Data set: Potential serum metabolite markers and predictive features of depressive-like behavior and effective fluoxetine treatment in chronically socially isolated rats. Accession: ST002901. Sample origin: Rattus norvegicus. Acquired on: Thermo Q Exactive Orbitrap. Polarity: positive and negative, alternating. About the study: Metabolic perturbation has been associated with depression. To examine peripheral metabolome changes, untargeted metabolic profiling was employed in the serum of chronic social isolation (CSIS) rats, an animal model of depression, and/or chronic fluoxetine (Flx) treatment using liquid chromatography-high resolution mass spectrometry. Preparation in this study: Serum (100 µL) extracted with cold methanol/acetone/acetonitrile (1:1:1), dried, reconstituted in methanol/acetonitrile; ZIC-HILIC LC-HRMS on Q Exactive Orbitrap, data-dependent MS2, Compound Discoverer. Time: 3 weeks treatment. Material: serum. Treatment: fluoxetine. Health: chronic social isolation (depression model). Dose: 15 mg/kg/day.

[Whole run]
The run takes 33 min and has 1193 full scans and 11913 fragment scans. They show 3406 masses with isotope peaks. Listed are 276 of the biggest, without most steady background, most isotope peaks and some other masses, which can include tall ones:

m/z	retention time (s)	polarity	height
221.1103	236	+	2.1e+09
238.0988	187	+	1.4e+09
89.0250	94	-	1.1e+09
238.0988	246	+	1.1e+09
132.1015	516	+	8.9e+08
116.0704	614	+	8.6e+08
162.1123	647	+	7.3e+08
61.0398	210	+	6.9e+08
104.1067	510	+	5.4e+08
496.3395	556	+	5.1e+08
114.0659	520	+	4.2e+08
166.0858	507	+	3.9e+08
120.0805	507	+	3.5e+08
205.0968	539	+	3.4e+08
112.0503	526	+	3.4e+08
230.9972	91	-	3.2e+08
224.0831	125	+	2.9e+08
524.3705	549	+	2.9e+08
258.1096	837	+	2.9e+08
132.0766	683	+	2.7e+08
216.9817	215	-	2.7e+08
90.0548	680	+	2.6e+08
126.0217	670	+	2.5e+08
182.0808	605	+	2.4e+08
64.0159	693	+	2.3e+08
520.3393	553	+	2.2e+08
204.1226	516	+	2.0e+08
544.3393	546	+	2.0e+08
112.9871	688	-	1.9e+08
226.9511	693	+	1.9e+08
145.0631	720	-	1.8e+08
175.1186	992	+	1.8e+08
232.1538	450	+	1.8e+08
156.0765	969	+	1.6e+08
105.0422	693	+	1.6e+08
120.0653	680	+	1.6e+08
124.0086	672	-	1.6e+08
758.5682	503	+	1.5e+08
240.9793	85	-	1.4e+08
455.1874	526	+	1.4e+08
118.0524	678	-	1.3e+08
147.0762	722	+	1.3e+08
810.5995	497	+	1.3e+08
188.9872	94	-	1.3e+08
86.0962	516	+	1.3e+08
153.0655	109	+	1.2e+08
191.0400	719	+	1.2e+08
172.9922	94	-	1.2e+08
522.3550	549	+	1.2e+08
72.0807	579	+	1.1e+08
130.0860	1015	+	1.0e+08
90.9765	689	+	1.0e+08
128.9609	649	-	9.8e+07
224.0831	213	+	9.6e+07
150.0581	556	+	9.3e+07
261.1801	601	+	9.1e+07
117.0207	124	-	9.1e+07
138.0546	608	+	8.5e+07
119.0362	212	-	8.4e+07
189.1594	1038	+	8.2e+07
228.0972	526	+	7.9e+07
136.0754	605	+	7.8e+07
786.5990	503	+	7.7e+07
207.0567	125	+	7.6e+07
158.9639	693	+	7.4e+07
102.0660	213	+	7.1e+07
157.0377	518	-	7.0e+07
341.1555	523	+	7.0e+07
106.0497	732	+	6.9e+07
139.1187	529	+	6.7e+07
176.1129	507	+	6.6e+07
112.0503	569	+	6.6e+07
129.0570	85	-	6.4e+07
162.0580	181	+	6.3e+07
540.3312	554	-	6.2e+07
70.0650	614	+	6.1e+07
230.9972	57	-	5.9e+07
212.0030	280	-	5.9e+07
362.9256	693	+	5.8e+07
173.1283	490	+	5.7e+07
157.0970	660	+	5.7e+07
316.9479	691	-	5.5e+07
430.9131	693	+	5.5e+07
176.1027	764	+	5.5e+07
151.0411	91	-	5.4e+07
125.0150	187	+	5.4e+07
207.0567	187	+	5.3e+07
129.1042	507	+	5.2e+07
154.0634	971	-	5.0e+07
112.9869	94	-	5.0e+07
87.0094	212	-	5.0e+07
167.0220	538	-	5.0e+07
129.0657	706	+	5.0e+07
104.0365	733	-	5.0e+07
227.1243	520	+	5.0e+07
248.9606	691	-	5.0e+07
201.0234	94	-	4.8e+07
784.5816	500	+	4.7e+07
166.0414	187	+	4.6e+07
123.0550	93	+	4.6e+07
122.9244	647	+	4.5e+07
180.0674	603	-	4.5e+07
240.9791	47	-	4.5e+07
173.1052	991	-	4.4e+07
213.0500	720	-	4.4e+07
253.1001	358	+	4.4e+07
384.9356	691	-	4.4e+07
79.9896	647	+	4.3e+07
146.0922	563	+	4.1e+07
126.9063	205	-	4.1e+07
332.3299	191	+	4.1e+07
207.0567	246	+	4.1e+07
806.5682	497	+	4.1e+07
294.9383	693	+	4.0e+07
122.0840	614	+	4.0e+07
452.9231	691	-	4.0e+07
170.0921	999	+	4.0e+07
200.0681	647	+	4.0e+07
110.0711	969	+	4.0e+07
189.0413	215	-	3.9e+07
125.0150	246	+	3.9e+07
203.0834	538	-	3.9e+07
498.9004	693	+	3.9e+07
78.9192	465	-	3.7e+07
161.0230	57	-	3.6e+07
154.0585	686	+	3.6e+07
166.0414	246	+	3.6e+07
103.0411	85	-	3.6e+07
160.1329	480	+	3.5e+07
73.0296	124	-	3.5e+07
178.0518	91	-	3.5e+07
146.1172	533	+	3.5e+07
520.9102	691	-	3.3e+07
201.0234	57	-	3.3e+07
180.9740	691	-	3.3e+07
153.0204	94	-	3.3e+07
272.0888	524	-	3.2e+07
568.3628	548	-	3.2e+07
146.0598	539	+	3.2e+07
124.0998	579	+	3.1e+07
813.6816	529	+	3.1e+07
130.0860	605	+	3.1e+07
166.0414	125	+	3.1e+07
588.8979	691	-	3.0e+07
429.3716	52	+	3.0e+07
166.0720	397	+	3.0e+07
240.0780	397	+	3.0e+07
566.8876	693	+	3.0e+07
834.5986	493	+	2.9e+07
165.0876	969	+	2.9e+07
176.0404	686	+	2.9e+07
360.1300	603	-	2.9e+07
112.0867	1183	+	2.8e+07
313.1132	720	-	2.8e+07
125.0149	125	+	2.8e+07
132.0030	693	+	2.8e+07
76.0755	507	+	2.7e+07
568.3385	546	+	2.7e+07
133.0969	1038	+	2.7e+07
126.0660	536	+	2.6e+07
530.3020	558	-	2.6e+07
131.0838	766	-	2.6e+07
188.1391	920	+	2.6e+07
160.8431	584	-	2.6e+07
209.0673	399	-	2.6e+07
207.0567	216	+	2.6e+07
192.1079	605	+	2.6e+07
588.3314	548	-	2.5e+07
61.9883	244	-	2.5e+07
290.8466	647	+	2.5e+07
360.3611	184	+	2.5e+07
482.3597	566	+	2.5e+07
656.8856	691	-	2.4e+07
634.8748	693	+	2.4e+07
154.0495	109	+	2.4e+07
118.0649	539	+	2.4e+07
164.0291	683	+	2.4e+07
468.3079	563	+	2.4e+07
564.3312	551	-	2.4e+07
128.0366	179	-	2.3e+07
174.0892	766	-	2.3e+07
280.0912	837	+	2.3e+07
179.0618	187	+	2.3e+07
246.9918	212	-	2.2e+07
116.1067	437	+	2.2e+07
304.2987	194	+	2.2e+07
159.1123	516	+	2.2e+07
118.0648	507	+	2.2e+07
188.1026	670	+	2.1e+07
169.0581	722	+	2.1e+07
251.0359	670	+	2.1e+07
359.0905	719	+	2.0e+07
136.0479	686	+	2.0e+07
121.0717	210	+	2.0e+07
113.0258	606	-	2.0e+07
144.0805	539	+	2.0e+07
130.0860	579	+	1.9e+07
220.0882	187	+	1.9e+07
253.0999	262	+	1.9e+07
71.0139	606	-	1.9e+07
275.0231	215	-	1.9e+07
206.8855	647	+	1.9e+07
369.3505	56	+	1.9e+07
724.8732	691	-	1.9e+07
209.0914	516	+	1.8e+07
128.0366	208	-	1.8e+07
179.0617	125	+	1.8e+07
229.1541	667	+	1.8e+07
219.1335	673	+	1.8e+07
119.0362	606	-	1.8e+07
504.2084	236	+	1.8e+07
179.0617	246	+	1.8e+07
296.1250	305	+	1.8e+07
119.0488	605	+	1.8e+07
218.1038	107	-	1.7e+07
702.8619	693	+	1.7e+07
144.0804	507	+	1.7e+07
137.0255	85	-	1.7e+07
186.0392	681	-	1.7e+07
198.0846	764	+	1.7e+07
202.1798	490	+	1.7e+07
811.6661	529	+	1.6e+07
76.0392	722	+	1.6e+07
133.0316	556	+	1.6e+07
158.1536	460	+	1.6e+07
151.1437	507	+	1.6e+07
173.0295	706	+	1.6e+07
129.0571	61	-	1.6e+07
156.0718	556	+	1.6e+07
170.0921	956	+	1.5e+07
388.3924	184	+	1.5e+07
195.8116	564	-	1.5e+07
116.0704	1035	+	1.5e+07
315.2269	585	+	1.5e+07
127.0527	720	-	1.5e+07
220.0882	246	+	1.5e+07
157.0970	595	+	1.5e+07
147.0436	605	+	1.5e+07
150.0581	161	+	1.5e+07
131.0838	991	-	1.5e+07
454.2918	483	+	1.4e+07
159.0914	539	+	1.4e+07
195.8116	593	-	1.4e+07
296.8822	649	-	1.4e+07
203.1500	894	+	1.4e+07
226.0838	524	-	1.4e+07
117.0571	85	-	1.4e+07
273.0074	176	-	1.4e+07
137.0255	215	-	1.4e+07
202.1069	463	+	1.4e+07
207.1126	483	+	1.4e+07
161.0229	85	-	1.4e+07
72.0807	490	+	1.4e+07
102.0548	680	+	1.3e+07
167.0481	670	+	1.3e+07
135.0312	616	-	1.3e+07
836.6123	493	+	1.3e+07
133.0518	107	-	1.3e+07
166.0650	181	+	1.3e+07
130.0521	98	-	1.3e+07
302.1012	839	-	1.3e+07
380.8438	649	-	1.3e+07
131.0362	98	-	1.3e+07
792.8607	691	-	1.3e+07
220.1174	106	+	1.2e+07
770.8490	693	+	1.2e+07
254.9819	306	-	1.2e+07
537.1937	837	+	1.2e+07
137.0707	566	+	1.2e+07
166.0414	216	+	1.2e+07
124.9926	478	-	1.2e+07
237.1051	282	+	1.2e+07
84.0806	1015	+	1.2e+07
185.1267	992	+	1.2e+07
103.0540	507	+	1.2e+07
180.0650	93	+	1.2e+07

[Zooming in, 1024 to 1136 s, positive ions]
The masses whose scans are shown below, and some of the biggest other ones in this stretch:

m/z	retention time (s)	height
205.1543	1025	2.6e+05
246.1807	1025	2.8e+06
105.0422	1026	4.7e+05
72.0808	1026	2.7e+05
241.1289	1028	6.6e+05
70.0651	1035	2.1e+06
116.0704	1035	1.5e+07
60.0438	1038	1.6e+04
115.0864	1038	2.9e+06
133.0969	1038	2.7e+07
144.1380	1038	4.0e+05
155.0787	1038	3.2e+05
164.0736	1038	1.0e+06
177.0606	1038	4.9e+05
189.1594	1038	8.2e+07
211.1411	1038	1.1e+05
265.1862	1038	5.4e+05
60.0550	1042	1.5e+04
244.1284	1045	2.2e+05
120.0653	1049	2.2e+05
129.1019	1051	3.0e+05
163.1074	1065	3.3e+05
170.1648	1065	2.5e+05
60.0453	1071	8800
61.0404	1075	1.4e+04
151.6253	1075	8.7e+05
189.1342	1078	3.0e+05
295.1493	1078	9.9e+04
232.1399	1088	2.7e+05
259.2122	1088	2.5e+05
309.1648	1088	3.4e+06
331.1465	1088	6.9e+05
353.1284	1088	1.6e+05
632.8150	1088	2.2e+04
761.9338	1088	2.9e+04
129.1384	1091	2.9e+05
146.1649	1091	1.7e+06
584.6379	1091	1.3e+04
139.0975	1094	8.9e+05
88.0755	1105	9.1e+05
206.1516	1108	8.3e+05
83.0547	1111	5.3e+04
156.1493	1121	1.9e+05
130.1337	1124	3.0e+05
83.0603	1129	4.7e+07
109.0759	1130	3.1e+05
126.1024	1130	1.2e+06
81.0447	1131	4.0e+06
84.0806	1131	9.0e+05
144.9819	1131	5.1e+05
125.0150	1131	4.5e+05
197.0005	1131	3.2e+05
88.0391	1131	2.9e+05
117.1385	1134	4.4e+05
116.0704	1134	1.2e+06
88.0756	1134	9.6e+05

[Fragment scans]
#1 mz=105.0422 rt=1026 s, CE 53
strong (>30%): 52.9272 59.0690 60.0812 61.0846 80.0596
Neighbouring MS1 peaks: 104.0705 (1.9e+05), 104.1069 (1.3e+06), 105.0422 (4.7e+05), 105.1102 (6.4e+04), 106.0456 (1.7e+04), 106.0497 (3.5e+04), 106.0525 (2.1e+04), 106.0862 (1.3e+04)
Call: Ion formula probably C4H6N2Na+. This ion alone may not settle the call.

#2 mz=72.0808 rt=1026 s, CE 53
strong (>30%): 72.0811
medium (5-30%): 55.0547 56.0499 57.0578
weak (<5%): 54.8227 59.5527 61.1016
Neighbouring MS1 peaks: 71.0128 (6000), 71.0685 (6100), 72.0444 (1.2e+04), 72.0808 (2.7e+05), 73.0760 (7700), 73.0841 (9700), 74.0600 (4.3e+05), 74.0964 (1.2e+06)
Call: Ion C4H10N+, likely [M+H]+ of C4H9N; structure open. (p = 0.85).
Annotated peaks:
- 72.0811 precursor
- 56.0499 C3H6N+ (loss of CH4)
- 55.0547 C4H7+ (loss of NH3)

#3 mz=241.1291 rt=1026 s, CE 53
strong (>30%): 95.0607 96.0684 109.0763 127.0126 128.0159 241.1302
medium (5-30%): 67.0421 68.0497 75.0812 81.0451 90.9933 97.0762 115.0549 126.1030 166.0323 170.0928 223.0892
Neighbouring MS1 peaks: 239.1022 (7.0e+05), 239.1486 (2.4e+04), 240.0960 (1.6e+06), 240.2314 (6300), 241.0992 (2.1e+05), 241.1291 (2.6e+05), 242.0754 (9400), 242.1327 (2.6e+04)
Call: Tentatively Anserine, Cn1cncc1CC(NC(=O)CCN)C(=O)O (C10H16N4O3, [M+H]+). (p = 0.64). Likely class: Carboxylic acids and derivatives.
Structure candidates for C10H16N4O3 [M+H]+, most likely first:
- Anserine, Cn1cncc1CC(NC(=O)CCN)C(=O)O 64%
- CC(NC(=O)C(N)Cc1cncn1C)C(=O)O 4%
- CC(N)C(=O)NC(Cc1cncn1C)C(=O)O 3%
- other 29%
Annotated peaks:
- 241.1302 precursor
- 170.0928 C7H12N3O2+ (loss of C3H5NO)
- 126.1030 C6H12N3+ (loss of C4H5NO3)
- 109.0763 C6H9N2+ (loss of C4H8N2O3)
- 97.0762 C5H9N2+ (loss of C5H8N2O3)
- 95.0607 C5H7N2+ (loss of C5H10N2O3)
- 81.0451 C4H5N2+ (loss of C6H12N2O3)
- 75.0812 C4H11O+ (loss of C6H6N4O2)
- 68.0497 C4H6N+ (loss of C6H11N3O3)

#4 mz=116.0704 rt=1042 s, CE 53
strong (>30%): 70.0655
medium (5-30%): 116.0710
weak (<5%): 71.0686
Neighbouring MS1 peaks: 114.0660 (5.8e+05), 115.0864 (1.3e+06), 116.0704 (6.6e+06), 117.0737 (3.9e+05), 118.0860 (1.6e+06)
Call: C5H9NO2, seen as [M+H]+; assigned to Proline, O=C(O)C1CCCN1. (p = 0.92). Likely class: Carboxylic acids and derivatives.
Structure candidates for C5H9NO2 [M+H]+, most likely first:
- Proline, O=C(O)C1CCCN1 92%
- other 8%
Annotated peaks:
- 116.0710 precursor
- 70.0655 C4H8N+ pyrrolinium (proline/pyrrolidine immonium)

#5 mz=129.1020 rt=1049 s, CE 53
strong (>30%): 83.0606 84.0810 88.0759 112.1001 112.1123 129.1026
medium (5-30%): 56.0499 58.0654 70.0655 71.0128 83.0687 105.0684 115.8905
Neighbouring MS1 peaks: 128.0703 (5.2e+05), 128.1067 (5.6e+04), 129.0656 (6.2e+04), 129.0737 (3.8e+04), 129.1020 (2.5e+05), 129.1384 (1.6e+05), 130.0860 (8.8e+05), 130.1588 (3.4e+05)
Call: The ion is C6H13N2O+. (p = 1.00).
Annotated peaks:
- 129.1026 precursor
- 88.0759 C4H10NO+ (loss of C2H3N)
- 84.0810 C5H10N+ (loss of CH3NO)
- 83.0606 C4H7N2+ (loss of C2H6O)
- 70.0655 C4H8N+ (loss of C2H5NO)
- 58.0654 C3H8N+ (loss of C3H5NO)
- 56.0499 C3H6N+ (loss of C3H7NO)

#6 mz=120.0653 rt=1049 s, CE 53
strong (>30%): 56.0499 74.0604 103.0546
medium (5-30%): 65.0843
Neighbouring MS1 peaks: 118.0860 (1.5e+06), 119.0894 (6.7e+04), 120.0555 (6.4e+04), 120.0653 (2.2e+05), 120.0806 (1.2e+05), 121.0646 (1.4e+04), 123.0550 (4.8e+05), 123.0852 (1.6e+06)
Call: Ion C4H10NO3+, likely [M+H]+ of C4H9NO3; structure open. (p = 0.98). Likely class: Carboxylic acids and derivatives.
Structure candidates for C4H9NO3 [M+H]+, most likely first:
- threonine, CC(O)C(N)C(=O)O 39%
- Homoserine, NC(CCO)C(=O)O 6%
- other 55%
Annotated peaks:
- 74.0604 C3H8NO+ (loss of CH2O2)
- 56.0499 C3H6N+ (loss of CH2O2 + H2O)

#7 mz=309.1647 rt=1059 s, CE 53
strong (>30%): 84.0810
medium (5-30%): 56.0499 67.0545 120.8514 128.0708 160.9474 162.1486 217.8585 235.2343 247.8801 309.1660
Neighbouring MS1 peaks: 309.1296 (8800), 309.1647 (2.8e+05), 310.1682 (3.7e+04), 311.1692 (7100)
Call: The ion is C12H25N2O7+. (p = 0.99).
Structure candidates for C12H24N2O7 [M+H]+, most likely first:
- fructosyl-lysine, NC(CCCCNCC(=O)C(O)C(O)C(O)CO)C(=O)O 13%
- NCCCCC(NC1OC(CO)C(O)C(O)C1O)C(=O)O 7%
- NC(CCCCNCC1(O)OCC(O)C(O)C1O)C(=O)O 4%
- e-Fructoselysine, NC(CCCCNCC1(O)OC(CO)C(O)C1O)C(=O)O 4%
- other 72%
Annotated peaks:
- 309.1660 precursor
- 162.1486 C8H20NO2+ (loss of C4H5NO5)
- 128.0708 C6H10NO2+ (loss of C6H15NO5)
- 84.0810 C5H10N+
- 67.0545 C5H7+
- 56.0499 C3H6N+

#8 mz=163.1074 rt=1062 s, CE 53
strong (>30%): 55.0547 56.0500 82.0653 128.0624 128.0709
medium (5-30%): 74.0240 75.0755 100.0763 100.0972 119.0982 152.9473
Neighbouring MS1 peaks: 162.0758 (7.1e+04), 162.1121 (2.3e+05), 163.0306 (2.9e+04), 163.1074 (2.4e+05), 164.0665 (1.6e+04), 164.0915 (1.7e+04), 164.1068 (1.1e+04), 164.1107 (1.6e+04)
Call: Tentative: 5-hydroxylysine (C6H14N2O3, [M+H]+), C(O)(CN)CCC(N)C(=O)O, or a close isomer. Compound class: Organic acids and derivatives / Carboxylic acids and derivatives.
Annotated peaks:
- 128.0709 C6H10NO2+ (loss of H2O + NH3)
- 100.0763 C5H10NO+ (loss of CH5NO2)
- 82.0653 C5H8N+
- 74.0240 C2H4NO2+ (loss of C4H11NO)
- 56.0500 C3H6N+ (loss of C3H9NO3)
- 55.0547 C4H7+ (loss of C2H8N2O3)

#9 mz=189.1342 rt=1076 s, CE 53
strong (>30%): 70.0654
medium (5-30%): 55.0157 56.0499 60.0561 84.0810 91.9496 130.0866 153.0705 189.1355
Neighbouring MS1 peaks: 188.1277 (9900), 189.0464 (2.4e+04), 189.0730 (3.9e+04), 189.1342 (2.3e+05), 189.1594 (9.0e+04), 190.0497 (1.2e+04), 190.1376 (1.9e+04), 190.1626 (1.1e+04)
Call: Ion C7H17N4O2+, likely [M+H]+ of C7H16N4O2; structure open. (p = 0.96). Likely class: Carboxylic acids and derivatives.
Structure candidates for C7H16N4O2 [M+H]+, most likely first:
- Arginine methyl ester, COC(=O)C(N)CCCN=C(N)N 22%
- other 78%
Annotated peaks:
- 189.1355 precursor
- 130.0866 C6H12NO2+ (loss of CH5N3)
- 84.0810 C5H10N+ (loss of C2H7N3O2)
- 70.0654 C4H8N+ (loss of C3H9N3O2)
- 56.0499 C3H6N+ (loss of C4H11N3O2)

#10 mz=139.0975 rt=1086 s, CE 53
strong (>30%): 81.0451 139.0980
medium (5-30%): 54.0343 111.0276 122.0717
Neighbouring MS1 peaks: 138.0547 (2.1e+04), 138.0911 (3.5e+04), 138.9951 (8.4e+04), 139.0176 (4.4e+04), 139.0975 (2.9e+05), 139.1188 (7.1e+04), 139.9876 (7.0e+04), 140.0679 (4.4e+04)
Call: The ion is C6H11N4+. (p = 1.00). Likely class: Diazines.
Annotated peaks:
- 139.0980 precursor
- 122.0717 C6H8N3+ (loss of NH3)
- 81.0451 C4H5N2+ (loss of C2H6N2)
- 54.0343 C3H4N+ (loss of C3H7N3)

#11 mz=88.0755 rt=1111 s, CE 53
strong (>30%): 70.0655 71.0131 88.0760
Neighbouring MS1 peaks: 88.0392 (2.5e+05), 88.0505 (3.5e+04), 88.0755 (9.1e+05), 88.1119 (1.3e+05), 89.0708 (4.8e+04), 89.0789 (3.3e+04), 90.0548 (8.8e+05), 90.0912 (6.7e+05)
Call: Ion C4H10NO+, likely [M+H]+ of C4H9NO; structure open. (p = 0.93).
Structure candidates for C4H9NO [M+H]+, most likely first:
- 2-(1-Aziridinyl)ethanol, OCCN1CC1 17%
- pyrrolidin-3-ol, OC1CCNC1 6%
- Morpholine, C1COCCN1 6%
- 3-aminobutan-2-one, CC(=O)C(C)N 4%
- other 67%
Annotated peaks:
- 88.0760 precursor
- 70.0655 C4H8N+ (loss of H2O)

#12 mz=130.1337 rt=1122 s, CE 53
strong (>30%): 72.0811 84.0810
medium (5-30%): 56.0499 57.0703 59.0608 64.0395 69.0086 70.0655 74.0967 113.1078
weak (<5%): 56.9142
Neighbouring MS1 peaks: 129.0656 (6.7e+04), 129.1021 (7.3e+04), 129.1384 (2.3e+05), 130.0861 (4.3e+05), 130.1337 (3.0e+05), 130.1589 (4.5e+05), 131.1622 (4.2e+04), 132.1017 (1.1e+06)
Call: Ion C6H16N3+, likely [M+H]+ of C6H15N3; structure open. (p = 0.98). Likely class: Organonitrogen compounds.
Structure candidates for C6H15N3 [M+H]+, most likely first:
- N=CCNCCCCN (in silico) 20%
- other 80%
Annotated peaks:
- 113.1078 C6H13N2+ (loss of NH3)
- 84.0810 C5H10N+ (loss of CH6N2)
- 74.0967 C4H12N+ (loss of C2H4N2)
- 72.0811 C4H10N+ (loss of C2H6N2)
- 70.0655 C4H8N+ (loss of C2H8N2)
- 59.0608 C2H7N2+ (loss of C4H9N)
- 57.0703 C4H9+ (loss of C2H7N3)
- 56.0499 C3H6N+ (loss of C3H10N2)

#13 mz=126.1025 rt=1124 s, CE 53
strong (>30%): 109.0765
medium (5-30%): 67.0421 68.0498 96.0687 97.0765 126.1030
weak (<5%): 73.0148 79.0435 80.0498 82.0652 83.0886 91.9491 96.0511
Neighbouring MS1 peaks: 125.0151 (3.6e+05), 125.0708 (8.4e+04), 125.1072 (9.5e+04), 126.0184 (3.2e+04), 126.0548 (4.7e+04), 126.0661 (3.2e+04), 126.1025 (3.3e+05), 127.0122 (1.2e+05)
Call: Ion C6H12N3+, likely [M+H]+ of C6H11N3; structure open. (p = 0.99). Likely class: Organonitrogen compounds.
Annotated peaks:
- 126.1030 precursor
- 109.0765 C6H9N2+ (loss of NH3)
- 97.0765 C5H9N2+ (loss of CH3N)
- 80.0498 C5H6N+ (loss of CH6N2)
- 68.0498 C4H6N+ (loss of C2H6N2)

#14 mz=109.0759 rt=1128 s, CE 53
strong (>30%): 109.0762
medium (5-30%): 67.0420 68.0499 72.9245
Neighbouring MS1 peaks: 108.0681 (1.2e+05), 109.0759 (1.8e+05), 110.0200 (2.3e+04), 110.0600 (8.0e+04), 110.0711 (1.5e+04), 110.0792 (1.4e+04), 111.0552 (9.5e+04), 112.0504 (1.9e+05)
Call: Appears at about the same time as scan 13, and the two masses fit one molecule, C6H11N3, as [M+H]+ there and [M+H-NH3]+ here. The ion is then C6H9N2+.
Annotated peaks:
- 109.0762 precursor
- 68.0499 C4H6N+ (loss of C2H3N)

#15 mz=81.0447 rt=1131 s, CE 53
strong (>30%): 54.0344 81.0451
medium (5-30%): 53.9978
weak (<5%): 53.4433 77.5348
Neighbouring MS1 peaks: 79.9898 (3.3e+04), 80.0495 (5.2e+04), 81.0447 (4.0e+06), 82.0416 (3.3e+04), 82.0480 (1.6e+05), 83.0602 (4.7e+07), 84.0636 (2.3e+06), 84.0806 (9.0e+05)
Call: Ion C4H5N2+, likely [M+H]+ of C4H4N2; structure open. (p = 0.88).
Structure candidates for C4H4N2 [M+H]+, most likely first:
- Pyrimidine, c1cncnc1 29%
- Pyridazine, c1ccnnc1 7%
- Pyrazine, c1cnccn1 7%
- other 57%
Annotated peaks:
- 81.0451 precursor
- 54.0344 C3H4N+ (loss of HCN)

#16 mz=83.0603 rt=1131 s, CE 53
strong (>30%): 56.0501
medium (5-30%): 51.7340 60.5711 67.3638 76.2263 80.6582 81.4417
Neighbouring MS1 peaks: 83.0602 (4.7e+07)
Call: Ion C4H7N2+, likely [M+H]+ of C4H6N2; structure open. This scan alone may not settle the call. (p = 0.92).
Structure candidates for C4H6N2 [M+H]+, most likely first:
- Fomepizole, Cc1cn[nH]c1 24%
- 4-methylimidazole, Cc1cnc[nH]1 4%
- other 72%
Annotated peaks:
- 56.0501 C3H6N+ (loss of HCN)

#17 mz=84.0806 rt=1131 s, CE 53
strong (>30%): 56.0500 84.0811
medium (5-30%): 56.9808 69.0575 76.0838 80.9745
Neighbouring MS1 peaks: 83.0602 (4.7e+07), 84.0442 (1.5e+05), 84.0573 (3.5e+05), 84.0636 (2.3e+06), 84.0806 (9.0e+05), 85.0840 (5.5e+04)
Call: Ion C5H10N+, likely [M+H]+ of C5H9N; structure open. (p = 0.77) The spectrum may be mixed.
Structure candidates for C5H9N [M+H]+, most likely first:
- Pentanenitrile, CCCCC#N 24%
- 1-methyl-1-azaspiro[2.2]pentane, CN1CC12CC2 7%
- 2-Methylbutyronitrile, CCC(C)C#N 4%
- other 65%
Annotated peaks:
- 84.0811 precursor
- 56.0500 C3H6N+ (loss of C2H4)

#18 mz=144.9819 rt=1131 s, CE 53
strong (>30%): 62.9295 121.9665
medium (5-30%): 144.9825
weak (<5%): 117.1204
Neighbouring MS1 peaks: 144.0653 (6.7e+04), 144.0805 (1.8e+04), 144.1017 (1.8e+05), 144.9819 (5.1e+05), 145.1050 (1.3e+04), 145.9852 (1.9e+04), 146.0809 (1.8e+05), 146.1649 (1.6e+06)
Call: Reads as inorganic or metal-containing ion. This scan alone may not settle the call. (p = 0.78)

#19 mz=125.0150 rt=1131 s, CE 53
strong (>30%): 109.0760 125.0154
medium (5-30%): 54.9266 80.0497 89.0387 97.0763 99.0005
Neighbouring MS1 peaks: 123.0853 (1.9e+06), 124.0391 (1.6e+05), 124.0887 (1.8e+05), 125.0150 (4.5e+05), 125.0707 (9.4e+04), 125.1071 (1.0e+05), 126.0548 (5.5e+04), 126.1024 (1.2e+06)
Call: The ion is C7H6Cl+. This scan alone may not settle the call.

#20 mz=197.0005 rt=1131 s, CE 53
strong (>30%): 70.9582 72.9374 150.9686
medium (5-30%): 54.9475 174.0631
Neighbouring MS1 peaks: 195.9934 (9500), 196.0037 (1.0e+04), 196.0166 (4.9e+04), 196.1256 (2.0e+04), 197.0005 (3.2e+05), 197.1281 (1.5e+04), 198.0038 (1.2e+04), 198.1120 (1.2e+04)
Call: Reads as inorganic or metal-containing ion. (p = 0.65)

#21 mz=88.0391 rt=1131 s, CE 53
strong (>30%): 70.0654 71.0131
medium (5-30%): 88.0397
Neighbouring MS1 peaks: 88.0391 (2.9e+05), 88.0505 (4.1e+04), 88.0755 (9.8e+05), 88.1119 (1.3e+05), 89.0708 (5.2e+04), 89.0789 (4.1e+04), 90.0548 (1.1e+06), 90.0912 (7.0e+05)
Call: The ion is C3H6NO2+. The spectrum may be mixed.

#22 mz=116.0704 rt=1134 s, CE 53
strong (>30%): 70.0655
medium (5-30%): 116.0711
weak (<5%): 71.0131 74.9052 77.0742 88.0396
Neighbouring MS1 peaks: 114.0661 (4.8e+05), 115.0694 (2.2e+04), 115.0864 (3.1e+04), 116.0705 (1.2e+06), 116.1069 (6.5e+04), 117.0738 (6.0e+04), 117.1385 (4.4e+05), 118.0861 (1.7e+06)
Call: Ion C5H10NO2+, likely [M+H]+ of C5H9NO2; structure open. (p = 0.77). Likely class: Carboxylic acids and derivatives.
Structure candidates for C5H9NO2 [M+H]+, most likely first:
- Proline, O=C(O)C1CCCN1 34%
- other 66%
Annotated peaks:
- 116.0711 precursor
- 88.0396 C3H6NO2+ (loss of C2H4)
- 71.0131 C3H3O2+ (loss of C2H7N)
- 70.0655 C4H8N+ (loss of CH2O2)

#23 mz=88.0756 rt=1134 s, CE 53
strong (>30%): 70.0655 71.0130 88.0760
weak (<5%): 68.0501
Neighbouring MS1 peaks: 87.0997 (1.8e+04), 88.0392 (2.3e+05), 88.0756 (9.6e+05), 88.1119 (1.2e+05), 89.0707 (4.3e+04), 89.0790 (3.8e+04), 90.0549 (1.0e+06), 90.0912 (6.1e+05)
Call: Ion C4H10NO+, likely [M+H]+ of C4H9NO; structure open. (p = 0.93).
Structure candidates for C4H9NO [M+H]+, most likely first:
- 2-(1-Aziridinyl)ethanol, OCCN1CC1 17%
- pyrrolidin-3-ol, OC1CCNC1 6%
- Morpholine, C1COCCN1 6%
- 3-aminobutan-2-one, CC(=O)C(C)N 4%
- other 67%
Annotated peaks:
- 88.0760 precursor
- 70.0655 C4H8N+ (loss of H2O)

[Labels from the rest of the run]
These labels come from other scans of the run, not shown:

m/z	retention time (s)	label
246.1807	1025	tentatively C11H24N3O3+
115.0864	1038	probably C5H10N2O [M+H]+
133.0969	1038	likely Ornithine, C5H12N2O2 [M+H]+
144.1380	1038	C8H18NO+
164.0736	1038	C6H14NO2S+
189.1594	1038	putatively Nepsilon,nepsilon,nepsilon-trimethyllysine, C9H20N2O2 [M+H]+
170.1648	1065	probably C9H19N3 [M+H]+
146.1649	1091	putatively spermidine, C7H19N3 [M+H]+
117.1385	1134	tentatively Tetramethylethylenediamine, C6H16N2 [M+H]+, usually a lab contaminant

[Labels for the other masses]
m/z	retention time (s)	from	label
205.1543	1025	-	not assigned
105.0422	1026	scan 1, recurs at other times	tentatively C4H6N2Na+ (perhaps background, or a peak's tail)
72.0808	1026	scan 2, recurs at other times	probably C4H9N [M+H]+ (perhaps background, or a peak's tail)
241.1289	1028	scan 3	tentatively Anserine, C10H16N4O3 [M+H]+
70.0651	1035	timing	probably an in-source fragment of the molecule that gives 116.0704 (Proline)
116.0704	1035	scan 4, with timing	Proline, C5H9NO2 [M+H]+, though it may just be [M+H-NH3]+ of the molecule that gives 133.0969 (likely Ornithine)
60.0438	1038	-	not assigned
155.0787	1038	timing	probably [M+Na]+ of the molecule that gives 133.0969 (likely Ornithine)
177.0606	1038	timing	probably [M+2Na-H]+ of the molecule that gives 133.0969 (likely Ornithine)
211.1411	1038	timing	probably [M+Na]+ of the molecule that gives 189.1594 (putatively Nepsilon,nepsilon,nepsilon-trimethyllysine)
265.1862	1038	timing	probably [2M+H]+ of the molecule that gives 133.0969 (likely Ornithine)
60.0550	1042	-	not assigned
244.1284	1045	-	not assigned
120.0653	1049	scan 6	probably C4H9NO3 [M+H]+
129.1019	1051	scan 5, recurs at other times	C6H13N2O+ (perhaps background, or a peak's tail)
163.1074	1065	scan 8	tentatively 5-hydroxylysine or an isomer, C6H14N2O3 [M+H]+
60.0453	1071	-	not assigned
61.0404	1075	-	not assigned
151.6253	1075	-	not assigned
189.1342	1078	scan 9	probably C7H16N4O2 [M+H]+
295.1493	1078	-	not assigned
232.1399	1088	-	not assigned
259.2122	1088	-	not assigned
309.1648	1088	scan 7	C12H25N2O7+, which with 331.1465 and 353.1284 fits [M+H]+ of C12H24N2O7
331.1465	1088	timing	probably [M+Na]+ of the molecule that gives 309.1648 (C12H24N2O7)
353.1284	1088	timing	probably [M+2Na-H]+ of the molecule that gives 309.1648 (C12H24N2O7)
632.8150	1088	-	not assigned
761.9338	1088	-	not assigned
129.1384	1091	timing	probably [M+H-NH3]+ of the molecule that gives 146.1649 (putatively spermidine)
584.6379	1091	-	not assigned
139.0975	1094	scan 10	C6H11N4+
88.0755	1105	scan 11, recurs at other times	probably C4H9NO [M+H]+ (perhaps background, or a peak's tail)
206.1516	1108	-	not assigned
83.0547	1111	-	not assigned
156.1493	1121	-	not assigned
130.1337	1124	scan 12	probably C6H15N3 [M+H]+
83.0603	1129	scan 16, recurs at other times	probably C4H6N2 [M+H]+ (perhaps background, or a peak's tail)
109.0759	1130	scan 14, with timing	probably [M+H-NH3]+ of the molecule that gives 126.1024 (C6H11N3)
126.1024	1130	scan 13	probably C6H11N3 [M+H]+
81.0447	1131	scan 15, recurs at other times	probably C4H4N2 [M+H]+ (perhaps background, or a peak's tail)
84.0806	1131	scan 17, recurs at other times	probably C5H9N [M+H]+ (the spectrum may be mixed) (perhaps background, or a peak's tail)
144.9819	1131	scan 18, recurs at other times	probably an inorganic or metal-containing ion (perhaps background, or a peak's tail)
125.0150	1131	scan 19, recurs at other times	probably C7H6Cl+ (perhaps background, or a peak's tail)
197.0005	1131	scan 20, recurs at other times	probably an inorganic or metal-containing ion (perhaps background, or a peak's tail)
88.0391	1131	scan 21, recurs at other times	probably C3H6NO2+ (the spectrum may be mixed) (perhaps background, or a peak's tail)
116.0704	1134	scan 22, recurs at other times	probably C5H9NO2 [M+H]+ (perhaps background, or a peak's tail)
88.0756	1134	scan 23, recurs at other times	probably C4H9NO [M+H]+ (perhaps background, or a peak's tail)

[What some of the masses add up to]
- At 1035 s, 2 masses probably come from one molecule, Proline (C5H9NO2): 116.0704 [M+H]+ and 70.0651 fragment.
- At 1038 s, 2 masses probably come from one molecule, putatively Nepsilon,nepsilon,nepsilon-trimethyllysine (C9H20N2O2): 189.1594 [M+H]+ and 211.1411 [M+Na]+.
- At 1038 s, 4 masses probably come from one molecule, likely Ornithine (C5H12N2O2): 133.0969 [M+H]+, 155.0787 [M+Na]+, 177.0606 [M+2Na-H]+ and 265.1862 [2M+H]+.
- At 1088 s, 3 masses probably come from one molecule, C12H24N2O7: 309.1648 [M+H]+, 331.1465 [M+Na]+ and 353.1284 [M+2Na-H]+.
- At 1091 s, 2 masses probably come from one molecule, putatively spermidine (C7H19N3): 146.1649 [M+H]+ and 129.1384 [M+H-NH3]+.
- At 1130 s, 2 masses probably come from one molecule, C6H11N3: 126.1024 [M+H]+ and 109.0759 [M+H-NH3]+.